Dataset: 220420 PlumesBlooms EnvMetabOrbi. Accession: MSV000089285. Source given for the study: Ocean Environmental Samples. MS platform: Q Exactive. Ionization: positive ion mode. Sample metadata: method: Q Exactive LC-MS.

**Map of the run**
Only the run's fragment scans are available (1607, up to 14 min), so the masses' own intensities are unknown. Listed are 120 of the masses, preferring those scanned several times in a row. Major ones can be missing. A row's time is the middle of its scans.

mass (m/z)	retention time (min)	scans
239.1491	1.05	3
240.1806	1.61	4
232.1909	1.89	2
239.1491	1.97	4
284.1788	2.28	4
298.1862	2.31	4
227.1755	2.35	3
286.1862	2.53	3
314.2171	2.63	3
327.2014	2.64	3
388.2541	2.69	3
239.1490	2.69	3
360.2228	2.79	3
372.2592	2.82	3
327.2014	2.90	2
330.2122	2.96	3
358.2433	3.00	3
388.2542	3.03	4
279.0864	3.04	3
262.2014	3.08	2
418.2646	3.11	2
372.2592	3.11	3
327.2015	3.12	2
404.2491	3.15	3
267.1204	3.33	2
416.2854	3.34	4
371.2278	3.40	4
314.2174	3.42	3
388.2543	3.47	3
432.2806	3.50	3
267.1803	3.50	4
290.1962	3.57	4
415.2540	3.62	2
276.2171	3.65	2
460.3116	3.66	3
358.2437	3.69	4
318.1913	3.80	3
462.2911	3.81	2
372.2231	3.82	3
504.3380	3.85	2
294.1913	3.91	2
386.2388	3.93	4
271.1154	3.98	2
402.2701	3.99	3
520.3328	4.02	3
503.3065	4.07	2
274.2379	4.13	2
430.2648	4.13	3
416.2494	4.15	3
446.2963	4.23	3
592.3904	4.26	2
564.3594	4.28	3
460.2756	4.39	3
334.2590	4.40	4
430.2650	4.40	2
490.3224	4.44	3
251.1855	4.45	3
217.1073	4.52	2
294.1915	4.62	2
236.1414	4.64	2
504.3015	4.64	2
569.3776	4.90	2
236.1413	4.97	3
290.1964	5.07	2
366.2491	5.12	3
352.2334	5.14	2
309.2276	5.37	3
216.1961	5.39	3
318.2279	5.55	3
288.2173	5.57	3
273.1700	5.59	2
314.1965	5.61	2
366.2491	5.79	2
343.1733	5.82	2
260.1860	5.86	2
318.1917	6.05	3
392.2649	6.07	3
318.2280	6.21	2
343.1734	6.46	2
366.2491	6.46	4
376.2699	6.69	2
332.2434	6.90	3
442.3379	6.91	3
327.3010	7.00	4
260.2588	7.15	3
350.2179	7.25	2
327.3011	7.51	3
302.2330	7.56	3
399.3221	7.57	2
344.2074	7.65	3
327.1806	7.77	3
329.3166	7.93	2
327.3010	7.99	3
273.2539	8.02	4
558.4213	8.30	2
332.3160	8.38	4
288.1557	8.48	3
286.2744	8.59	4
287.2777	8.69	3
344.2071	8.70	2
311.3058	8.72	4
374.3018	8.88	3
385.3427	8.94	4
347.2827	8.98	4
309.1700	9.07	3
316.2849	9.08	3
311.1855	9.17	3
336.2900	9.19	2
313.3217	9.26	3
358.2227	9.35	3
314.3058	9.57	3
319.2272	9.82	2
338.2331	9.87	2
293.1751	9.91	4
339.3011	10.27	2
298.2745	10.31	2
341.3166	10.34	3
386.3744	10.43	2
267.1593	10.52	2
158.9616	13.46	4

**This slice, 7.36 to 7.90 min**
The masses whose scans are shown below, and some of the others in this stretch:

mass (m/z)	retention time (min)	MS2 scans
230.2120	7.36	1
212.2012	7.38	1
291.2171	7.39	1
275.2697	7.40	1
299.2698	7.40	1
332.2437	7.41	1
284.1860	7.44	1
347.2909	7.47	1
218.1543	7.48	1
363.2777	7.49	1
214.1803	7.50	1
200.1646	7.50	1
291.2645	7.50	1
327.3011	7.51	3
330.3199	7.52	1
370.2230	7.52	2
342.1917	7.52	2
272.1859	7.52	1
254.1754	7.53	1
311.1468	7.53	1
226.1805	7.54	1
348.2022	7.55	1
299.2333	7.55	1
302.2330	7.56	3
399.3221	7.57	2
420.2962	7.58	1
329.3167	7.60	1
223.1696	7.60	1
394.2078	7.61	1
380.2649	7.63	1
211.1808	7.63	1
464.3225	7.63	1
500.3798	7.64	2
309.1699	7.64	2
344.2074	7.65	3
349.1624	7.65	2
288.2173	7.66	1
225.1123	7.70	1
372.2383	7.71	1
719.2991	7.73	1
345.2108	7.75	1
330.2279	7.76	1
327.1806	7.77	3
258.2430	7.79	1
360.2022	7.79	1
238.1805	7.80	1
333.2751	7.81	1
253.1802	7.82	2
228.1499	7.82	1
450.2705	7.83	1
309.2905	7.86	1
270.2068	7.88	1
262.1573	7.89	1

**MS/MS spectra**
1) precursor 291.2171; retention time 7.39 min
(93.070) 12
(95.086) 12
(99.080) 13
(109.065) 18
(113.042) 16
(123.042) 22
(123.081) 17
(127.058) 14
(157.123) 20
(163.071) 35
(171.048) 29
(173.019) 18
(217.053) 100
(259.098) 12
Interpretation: Ion formula probably C15H31O5+.

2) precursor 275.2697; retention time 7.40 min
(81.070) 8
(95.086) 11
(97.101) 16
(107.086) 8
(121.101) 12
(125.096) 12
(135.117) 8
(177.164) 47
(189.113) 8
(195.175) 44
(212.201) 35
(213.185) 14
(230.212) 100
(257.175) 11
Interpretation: Precursor loses C2H7N to 230.212. Fragments with one fitting formula: 97.101 C7H13+. Tentative formulas, best first: C15H35N2O2+ 0.09.

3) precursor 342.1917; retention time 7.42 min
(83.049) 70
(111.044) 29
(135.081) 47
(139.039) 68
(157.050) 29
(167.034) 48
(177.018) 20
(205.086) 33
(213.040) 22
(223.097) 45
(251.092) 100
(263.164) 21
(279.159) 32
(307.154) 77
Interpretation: C17H28NO6+; most likely C17H24O6 as [M+NH4]+. No structure assigned.
Peak assignments: m/z 307.154 C17H23O5+ (H2O + NH3 lost) | m/z 279.159 C16H23O4+ (CH5NO2 lost) | m/z 263.164 C16H23O3+ (CH5NO3 lost) | m/z 223.097 C12H15O4+ | m/z 213.040 C9H9O6+ | m/z 177.018 C9H5O4+ | m/z 167.034 C8H7O4+ | m/z 157.050 C7H9O4+ | m/z 139.039 C7H7O3+ | m/z 135.081 C9H11O+ | m/z 111.044 C6H7O2+ | m/z 83.049 C5H7O+

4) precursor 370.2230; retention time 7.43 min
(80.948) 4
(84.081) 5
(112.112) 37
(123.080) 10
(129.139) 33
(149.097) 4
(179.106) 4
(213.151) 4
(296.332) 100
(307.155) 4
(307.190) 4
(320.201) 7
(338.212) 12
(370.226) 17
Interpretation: The ion is C19H32NO6+. This scan alone may not settle the call. Some main peaks are unassigned, so the spectrum may be mixed.

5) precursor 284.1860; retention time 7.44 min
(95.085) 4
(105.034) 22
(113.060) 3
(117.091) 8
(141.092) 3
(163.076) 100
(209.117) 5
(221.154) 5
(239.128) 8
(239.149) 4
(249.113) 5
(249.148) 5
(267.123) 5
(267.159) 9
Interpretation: Ion formula probably C15H26NO4+. Some main peaks are unassigned, so the spectrum may be mixed.

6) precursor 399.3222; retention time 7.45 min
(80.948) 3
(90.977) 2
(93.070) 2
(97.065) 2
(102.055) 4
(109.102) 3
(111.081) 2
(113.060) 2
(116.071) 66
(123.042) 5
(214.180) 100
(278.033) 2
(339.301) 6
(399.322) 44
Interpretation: Ion formula probably C22H43N2O4+.
Peak assignments: m/z 399.322 precursor | m/z 339.301 C20H39N2O2+ (C2H4O2 lost) | m/z 214.180 C12H24NO2+ | m/z 116.071 C5H10NO2+ | m/z 102.055 C4H8NO2+

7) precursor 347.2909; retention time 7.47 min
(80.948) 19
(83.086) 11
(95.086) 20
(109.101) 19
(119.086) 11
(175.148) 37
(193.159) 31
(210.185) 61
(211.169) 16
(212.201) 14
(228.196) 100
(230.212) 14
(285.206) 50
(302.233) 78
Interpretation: Precursor loses C2H7N to 302.233. Fragments with one fitting formula: 119.086 C9H11+, 109.101 C8H13+, 95.086 C7H11+, 83.086 C6H11+. Tentative formulas, best first: C18H39N2O4+ 0.13.

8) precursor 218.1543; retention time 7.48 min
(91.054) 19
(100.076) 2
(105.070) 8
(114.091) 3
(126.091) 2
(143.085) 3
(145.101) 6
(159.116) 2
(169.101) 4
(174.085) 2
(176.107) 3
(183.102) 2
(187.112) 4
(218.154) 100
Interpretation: C14H20NO+; most likely C14H19NO as [M+H]+. No structure assigned.
Peak assignments: m/z 218.154 precursor | m/z 187.112 C13H15O+ (CH5N lost) | m/z 176.107 C11H14NO+ (C3H6 lost) | m/z 169.101 C13H13+ | m/z 159.116 C12H15+ (C2H5NO lost) | m/z 145.101 C11H13+ (C3H7NO lost) | m/z 143.085 C11H11+ (C3H9NO lost) | m/z 126.091 C7H12NO+ (C7H8 lost) | m/z 114.091 C6H12NO+ | m/z 105.070 C8H9+ | m/z 100.076 C5H10NO+ | m/z 91.054 C7H7+

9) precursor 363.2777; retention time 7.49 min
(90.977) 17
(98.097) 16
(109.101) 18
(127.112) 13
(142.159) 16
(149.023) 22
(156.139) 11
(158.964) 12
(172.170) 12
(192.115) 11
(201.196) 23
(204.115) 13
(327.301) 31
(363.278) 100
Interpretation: Precursor loses HCl to 327.301. Fragments with one fitting formula: 172.170 C10H22NO+, 156.139 C9H18NO+, 142.159 C9H20N+, 127.112 C8H15O+, 109.101 C8H13+, 98.097 C6H12N+.

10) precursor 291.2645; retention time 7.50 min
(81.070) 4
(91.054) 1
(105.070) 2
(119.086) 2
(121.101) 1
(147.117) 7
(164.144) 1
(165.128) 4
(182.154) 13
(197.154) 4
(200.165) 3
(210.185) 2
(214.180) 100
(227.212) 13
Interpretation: Tentative formulas, best first: C15H35N2O3+ 0.25.

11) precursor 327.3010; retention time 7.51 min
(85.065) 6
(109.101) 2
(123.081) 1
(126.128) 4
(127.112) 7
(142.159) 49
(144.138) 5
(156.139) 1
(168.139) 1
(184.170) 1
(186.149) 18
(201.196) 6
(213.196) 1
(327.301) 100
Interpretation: C19H39N2O2+; most likely C19H38N2O2 as [M+H]+. No structure assigned.
Peak assignments: m/z 327.301 precursor | m/z 201.196 C11H25N2O+ | m/z 186.149 C10H20NO2+ | m/z 144.138 C8H18NO+ | m/z 142.159 C9H20N+ | m/z 127.112 C8H15O+ | m/z 126.128 C8H16N+ | m/z 109.101 C8H13+ | m/z 85.065 C5H9O+

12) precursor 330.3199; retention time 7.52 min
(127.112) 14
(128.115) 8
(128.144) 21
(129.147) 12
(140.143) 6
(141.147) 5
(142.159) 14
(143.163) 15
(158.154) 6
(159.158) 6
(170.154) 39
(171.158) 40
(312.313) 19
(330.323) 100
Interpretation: Ion formula probably C19H41N2O2+. The selected precursor is its M+1 isotope peak.

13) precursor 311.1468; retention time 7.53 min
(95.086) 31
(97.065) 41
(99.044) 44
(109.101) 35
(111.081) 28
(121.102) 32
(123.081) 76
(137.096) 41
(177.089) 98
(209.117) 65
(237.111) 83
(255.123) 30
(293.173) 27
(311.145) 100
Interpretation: Ion formula probably C14H24NaO6+.
Peak assignments: m/z 311.145 precursor | m/z 255.123 C13H19O5+ | m/z 237.111 C13H17O4+ | m/z 209.117 C12H17O3+ | m/z 177.089 C9H14NaO2+ | m/z 137.096 C9H13O+ | m/z 123.081 C8H11O+ | m/z 121.102 C9H13+ | m/z 111.081 C7H11O+ | m/z 109.101 C8H13+ | m/z 99.044 C5H7O2+ | m/z 97.065 C6H9O+ | m/z 95.086 C7H11+

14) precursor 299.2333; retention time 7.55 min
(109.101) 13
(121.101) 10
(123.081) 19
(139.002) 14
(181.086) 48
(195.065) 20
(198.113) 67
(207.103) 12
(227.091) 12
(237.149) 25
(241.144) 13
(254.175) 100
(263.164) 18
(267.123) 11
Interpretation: Precursor loses C2H7N to 254.175. Fragments with one fitting formula: 123.081 C8H11O+, 121.101 C9H13+, 109.101 C8H13+. Tentative formulas, best first: C16H31N2O3+ 0.08.

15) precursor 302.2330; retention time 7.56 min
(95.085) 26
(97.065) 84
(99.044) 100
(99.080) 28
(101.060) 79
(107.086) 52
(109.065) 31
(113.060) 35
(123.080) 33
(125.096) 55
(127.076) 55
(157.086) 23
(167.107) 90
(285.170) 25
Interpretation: C16H32NO4+; most likely C16H28O4 as [M+NH4]+. No structure assigned. This scan alone may not settle the call.
Peak assignments: m/z 157.086 C8H13O3+ | m/z 127.076 C7H11O2+ | m/z 125.096 C8H13O+ | m/z 123.080 C8H11O+ | m/z 113.060 C6H9O2+ | m/z 109.065 C7H9O+ | m/z 107.086 C8H11+ | m/z 101.060 C5H9O2+ | m/z 99.080 C6H11O+ | m/z 99.044 C5H7O2+ | m/z 97.065 C6H9O+ | m/z 95.085 C7H11+

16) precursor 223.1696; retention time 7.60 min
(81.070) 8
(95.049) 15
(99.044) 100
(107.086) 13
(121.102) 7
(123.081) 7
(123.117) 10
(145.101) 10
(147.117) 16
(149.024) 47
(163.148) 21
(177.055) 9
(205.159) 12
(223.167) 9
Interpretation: C14H23O2+; most likely C14H22O2 as [M+H]+. No structure assigned.
Peak assignments: m/z 223.167 precursor | m/z 205.159 C14H21O+ (H2O lost) | m/z 163.148 C12H19+ (C2H4O2 lost) | m/z 147.117 C11H15+ (C3H8O2 lost) | m/z 145.101 C11H13+ | m/z 123.117 C9H15+ | m/z 123.081 C8H11O+ | m/z 121.102 C9H13+ | m/z 107.086 C8H11+ | m/z 99.044 C5H7O2+ | m/z 95.049 C6H7O+ | m/z 81.070 C6H9+

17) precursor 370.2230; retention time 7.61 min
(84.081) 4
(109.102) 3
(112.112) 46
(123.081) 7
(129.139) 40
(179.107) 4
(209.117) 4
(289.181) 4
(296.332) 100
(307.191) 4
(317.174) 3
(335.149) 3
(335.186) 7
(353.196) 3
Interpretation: The ion is C19H32NO6+. This scan alone may not settle the call. Some main peaks are unassigned, so the spectrum may be mixed.

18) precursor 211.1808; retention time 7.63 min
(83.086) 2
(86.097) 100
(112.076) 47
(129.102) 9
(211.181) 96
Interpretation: Likely N-cyclohexylpiperidine-1-carboxamide, O=C(NC1CCCCC1)N1CCCCC1 (C12H22N2O, [M+H]+).
Structure candidates for C12H22N2O [M+H]+, most likely first: 0.72 N-cyclohexylpiperidine-1-carboxamide, O=C(NC1CCCCC1)N1CCCCC1 | 0.28 not listed
Peak assignments: m/z 211.181 precursor | m/z 129.102 C6H13N2O+ from *NC(=O)N1CCCCC1 | m/z 112.076 C6H10NO+ from *C(=O)N1CCCCC1 | m/z 86.097 C5H12N+ from *N1CCCCC1

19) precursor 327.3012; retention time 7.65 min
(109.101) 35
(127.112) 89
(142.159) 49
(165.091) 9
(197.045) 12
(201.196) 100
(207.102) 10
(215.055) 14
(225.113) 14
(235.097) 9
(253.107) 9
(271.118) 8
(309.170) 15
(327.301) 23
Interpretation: C19H39N2O2+; most likely C19H38N2O2 as [M+H]+. No structure assigned.
Peak assignments: m/z 327.301 precursor | m/z 201.196 C11H25N2O+ | m/z 165.091 C10H13O2+ | m/z 142.159 C9H20N+ | m/z 127.112 C8H15O+ | m/z 109.101 C8H13+

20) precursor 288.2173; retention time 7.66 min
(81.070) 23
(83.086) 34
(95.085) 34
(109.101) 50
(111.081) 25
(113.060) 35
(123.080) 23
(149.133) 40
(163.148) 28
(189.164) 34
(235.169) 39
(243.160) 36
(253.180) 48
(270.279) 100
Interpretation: C15H30NO4+; most likely C15H26O4 as [M+NH4]+. No structure assigned.
Peak assignments: m/z 253.180 C15H25O3+ (H2O + NH3 lost) | m/z 243.160 C13H23O4+ (C2H7N lost) | m/z 235.169 C15H23O2+ (2 H2O + NH3 lost) | m/z 189.164 C14H21+ | m/z 163.148 C12H19+ | m/z 149.133 C11H17+ | m/z 123.080 C8H11O+ | m/z 113.060 C6H9O2+ | m/z 111.081 C7H11O+ | m/z 109.101 C8H13+ | m/z 95.085 C7H11+ | m/z 83.086 C6H11+ | m/z 81.070 C6H9+

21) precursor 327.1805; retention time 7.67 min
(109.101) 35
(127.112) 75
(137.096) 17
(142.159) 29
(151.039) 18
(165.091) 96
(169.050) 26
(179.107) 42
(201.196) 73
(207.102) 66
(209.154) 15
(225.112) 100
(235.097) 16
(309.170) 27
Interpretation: C17H27O6+; most likely C17H26O6 as [M+H]+. No structure assigned.
Peak assignments: m/z 309.170 C17H25O5+ (H2O lost) | m/z 225.112 C12H17O4+ | m/z 209.154 C13H21O2+ | m/z 207.102 C12H15O3+ | m/z 179.107 C11H15O2+ | m/z 169.050 C8H9O4+ | m/z 165.091 C10H13O2+ | m/z 151.039 C8H7O3+ | m/z 137.096 C9H13O+ | m/z 127.112 C8H15O+ | m/z 109.101 C8H13+

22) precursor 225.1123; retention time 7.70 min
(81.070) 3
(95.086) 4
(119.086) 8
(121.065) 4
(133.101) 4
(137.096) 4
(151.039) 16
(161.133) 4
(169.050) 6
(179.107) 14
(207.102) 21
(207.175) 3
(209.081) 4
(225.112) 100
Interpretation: The ion is C12H17O4+.
Peak assignments: m/z 225.112 precursor | m/z 209.081 C11H13O4+ (CH4 lost) | m/z 207.102 C12H15O3+ (H2O lost) | m/z 179.107 C11H15O2+ (CH2O2 lost) | m/z 169.050 C8H9O4+ (C4H8 lost) | m/z 151.039 C8H7O3+ (C4H10O lost) | m/z 137.096 C9H13O+ (C3H4O3 lost) | m/z 133.101 C10H13+ (C2H4O4 lost) | m/z 121.065 C8H9O+ | m/z 119.086 C9H11+ | m/z 95.086 C7H11+ | m/z 81.070 C6H9+

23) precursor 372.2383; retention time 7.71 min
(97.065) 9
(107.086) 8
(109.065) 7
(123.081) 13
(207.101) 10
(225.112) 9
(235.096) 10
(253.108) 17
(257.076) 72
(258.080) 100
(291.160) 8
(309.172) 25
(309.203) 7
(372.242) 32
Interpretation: Fragments with one fitting formula: 123.081 C8H11O+, 109.065 C7H9O+, 107.086 C8H11+, 97.065 C6H9O+.

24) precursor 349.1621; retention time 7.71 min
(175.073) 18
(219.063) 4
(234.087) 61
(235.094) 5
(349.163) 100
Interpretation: Ion formula probably C17H26NaO6+.
Peak assignments: m/z 349.163 precursor | m/z 235.094 C11H16NaO4+ | m/z 234.087 C11H15NaO4+• | m/z 219.063 C10H12NaO4+ | m/z 175.073 C9H12NaO2+

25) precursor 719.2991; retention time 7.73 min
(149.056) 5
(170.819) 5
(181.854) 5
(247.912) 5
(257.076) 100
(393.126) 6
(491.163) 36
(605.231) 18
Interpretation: Tentative formulas, best first: C30H47N4O16+ 0.21.

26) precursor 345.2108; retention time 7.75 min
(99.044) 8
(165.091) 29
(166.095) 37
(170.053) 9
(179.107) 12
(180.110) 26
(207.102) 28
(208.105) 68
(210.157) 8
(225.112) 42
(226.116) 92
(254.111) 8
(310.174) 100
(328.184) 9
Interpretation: The ion is C17H30NO6+. The selected precursor is its M+1 isotope peak.

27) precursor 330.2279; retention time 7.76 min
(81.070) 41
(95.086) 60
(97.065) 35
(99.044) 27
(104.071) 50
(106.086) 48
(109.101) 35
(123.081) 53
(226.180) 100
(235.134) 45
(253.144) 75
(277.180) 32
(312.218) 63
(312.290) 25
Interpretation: The ion is C17H32NO5+.
Peak assignments: m/z 312.218 C17H30NO4+ (H2O lost) | m/z 277.180 C17H25O3+ (2 H2O + NH3 lost) | m/z 253.144 C14H21O4+ | m/z 235.134 C14H19O3+ | m/z 226.180 C13H24NO2+ | m/z 123.081 C8H11O+ | m/z 109.101 C8H13+ | m/z 99.044 C5H7O2+ | m/z 97.065 C6H9O+ | m/z 95.086 C7H11+ | m/z 81.070 C6H9+

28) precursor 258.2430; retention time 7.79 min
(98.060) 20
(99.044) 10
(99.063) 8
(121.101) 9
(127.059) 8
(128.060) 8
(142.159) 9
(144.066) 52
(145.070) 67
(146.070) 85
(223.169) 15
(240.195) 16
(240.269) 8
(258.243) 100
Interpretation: Ion formula probably C15H32NO2+.

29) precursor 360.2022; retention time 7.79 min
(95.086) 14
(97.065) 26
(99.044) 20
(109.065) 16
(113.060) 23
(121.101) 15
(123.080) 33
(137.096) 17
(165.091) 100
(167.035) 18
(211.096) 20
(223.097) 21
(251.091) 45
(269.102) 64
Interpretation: C17H30NO7+; most likely C17H26O7 as [M+NH4]+. No structure assigned.
Peak assignments: m/z 211.096 C11H15O4+ | m/z 167.035 C8H7O4+ | m/z 165.091 C10H13O2+ | m/z 137.096 C9H13O+ | m/z 123.080 C8H11O+ | m/z 121.101 C9H13+ | m/z 113.060 C6H9O2+ | m/z 109.065 C7H9O+ | m/z 99.044 C5H7O2+ | m/z 97.065 C6H9O+ | m/z 95.086 C7H11+

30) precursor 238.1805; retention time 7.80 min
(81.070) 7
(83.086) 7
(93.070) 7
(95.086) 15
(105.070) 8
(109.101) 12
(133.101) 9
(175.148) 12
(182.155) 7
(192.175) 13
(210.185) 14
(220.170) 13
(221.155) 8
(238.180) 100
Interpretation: The ion is C14H24NO2+.
Peak assignments: m/z 238.180 precursor | m/z 221.155 C14H21O2+ (NH3 lost) | m/z 220.170 C14H22NO+ (H2O lost) | m/z 210.185 C13H24NO+ (CO lost) | m/z 192.175 C13H22N+ (CH2O2 lost) | m/z 182.155 C11H20NO+ (C3H4O lost) | m/z 175.148 C13H19+ (CH5NO2 lost) | m/z 133.101 C10H13+ | m/z 109.101 C8H13+ | m/z 105.070 C8H9+ | m/z 95.086 C7H11+ | m/z 93.070 C7H9+ | m/z 83.086 C6H11+ | m/z 81.070 C6H9+

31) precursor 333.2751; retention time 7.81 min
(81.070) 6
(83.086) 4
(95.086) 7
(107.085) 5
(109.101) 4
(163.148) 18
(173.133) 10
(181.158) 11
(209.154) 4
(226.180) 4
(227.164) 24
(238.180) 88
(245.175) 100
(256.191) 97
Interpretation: C17H37N2O4+; most likely C17H33NO4 as [M+NH4]+. No structure assigned.
Peak assignments: m/z 256.191 C14H26NO3+ | m/z 245.175 C13H25O4+ (C4H12N2 lost) | m/z 238.180 C14H24NO2+ | m/z 181.158 C12H21O+ | m/z 173.133 C13H17+ | m/z 163.148 C12H19+ | m/z 109.101 C8H13+ | m/z 107.085 C8H11+ | m/z 95.086 C7H11+ | m/z 83.086 C6H11+ | m/z 81.070 C6H9+

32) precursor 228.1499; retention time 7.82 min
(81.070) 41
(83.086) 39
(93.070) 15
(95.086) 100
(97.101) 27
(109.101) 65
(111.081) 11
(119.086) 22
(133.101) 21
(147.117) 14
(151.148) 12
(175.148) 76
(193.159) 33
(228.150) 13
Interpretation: Ion formula probably C14H18N3+.
Peak assignments: m/z 228.150 precursor | m/z 147.117 C11H15+ (C3H3N3 lost) | m/z 133.101 C10H13+ (C4H5N3 lost) | m/z 119.086 C9H11+ | m/z 109.101 C8H13+ | m/z 97.101 C7H13+ | m/z 95.086 C7H11+ | m/z 93.070 C7H9+ | m/z 83.086 C6H11+ | m/z 81.070 C6H9+

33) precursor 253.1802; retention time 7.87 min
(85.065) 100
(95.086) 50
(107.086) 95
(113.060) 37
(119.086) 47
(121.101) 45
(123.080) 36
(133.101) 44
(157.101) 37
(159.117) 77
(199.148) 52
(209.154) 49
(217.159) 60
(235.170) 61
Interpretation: The ion is C15H25O3+.
Peak assignments: m/z 235.170 C15H23O2+ (H2O lost) | m/z 217.159 C15H21O+ (2 H2O lost) | m/z 209.154 C13H21O2+ (C2H4O lost) | m/z 199.148 C15H19+ (3 H2O lost) | m/z 159.117 C12H15+ | m/z 157.101 C12H13+ | m/z 133.101 C10H13+ | m/z 123.080 C8H11O+ | m/z 121.101 C9H13+ | m/z 119.086 C9H11+ | m/z 113.060 C6H9O2+ | m/z 107.086 C8H11+ | m/z 95.086 C7H11+ | m/z 85.065 C5H9O+

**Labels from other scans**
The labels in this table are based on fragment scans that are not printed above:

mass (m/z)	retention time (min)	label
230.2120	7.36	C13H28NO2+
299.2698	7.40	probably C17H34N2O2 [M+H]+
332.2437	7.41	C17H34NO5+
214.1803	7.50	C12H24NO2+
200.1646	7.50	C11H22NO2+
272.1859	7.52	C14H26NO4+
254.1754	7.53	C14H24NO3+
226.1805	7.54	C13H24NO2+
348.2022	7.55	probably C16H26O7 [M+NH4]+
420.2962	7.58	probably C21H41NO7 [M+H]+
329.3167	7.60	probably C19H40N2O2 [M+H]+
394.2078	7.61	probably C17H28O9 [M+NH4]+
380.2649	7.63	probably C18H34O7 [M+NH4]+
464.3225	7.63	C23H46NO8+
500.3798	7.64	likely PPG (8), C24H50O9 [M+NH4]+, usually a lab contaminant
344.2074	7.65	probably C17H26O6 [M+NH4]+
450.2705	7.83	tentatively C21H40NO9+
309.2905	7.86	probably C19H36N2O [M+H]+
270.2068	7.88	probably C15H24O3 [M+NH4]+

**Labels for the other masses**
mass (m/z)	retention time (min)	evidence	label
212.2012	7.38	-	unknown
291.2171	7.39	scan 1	tentatively C15H31O5+
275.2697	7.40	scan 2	unknown
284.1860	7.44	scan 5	tentatively C15H26NO4+ (the spectrum may be mixed)
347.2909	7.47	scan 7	unknown
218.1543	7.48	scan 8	probably C14H19NO [M+H]+
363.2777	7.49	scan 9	unknown
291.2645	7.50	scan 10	unknown
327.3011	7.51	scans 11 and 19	probably C19H38N2O2 [M+H]+
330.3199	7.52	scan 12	perhaps an isotope peak of C19H41N2O2+
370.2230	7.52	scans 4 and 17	probably C19H32NO6+ (the spectrum may be mixed)
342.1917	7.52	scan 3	probably C17H24O6 [M+NH4]+
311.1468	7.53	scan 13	tentatively C14H24NaO6+
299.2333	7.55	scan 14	unknown
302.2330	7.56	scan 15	probably C16H28O4 [M+NH4]+
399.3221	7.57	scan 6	tentatively C22H43N2O4+
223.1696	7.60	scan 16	probably C14H22O2 [M+H]+
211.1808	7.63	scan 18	likely N-cyclohexylpiperidine-1-carboxamide, C12H22N2O [M+H]+, usually a lab contaminant
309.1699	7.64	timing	probably [M+H-H2O]+ of the molecule that gives 344.2074 (C17H26O6)
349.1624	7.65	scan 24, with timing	probably [M+Na]+ of the molecule that gives 344.2074 (C17H26O6)
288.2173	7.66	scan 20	probably C15H26O4 [M+NH4]+
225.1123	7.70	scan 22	C12H17O4+
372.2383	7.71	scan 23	unknown
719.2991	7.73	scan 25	unknown
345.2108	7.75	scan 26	perhaps an isotope peak of C17H30NO6+
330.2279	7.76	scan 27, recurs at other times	C17H32NO5+ (perhaps background, or a peak's tail)
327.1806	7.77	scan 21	probably C17H26O6 [M+H]+
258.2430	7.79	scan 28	tentatively C15H32NO2+
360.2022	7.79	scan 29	probably C17H26O7 [M+NH4]+
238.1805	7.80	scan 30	C14H24NO2+
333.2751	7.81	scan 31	probably C17H33NO4 [M+NH4]+
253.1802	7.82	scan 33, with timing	probably [M+H]+ of the molecule that gives 270.2068 (C15H24O3)
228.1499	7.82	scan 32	tentatively C14H18N3+
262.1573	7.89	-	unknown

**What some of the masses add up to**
- At 7.65 min, 3 masses probably come from one molecule, C17H26O6: 344.2074 [M+NH4]+, 349.1624 [M+Na]+ and 309.1699 [M+H-H2O]+.
- At 7.88 min, 2 masses probably come from one molecule, C15H24O3: 270.2068 [M+NH4]+ and 253.1802 [M+H]+.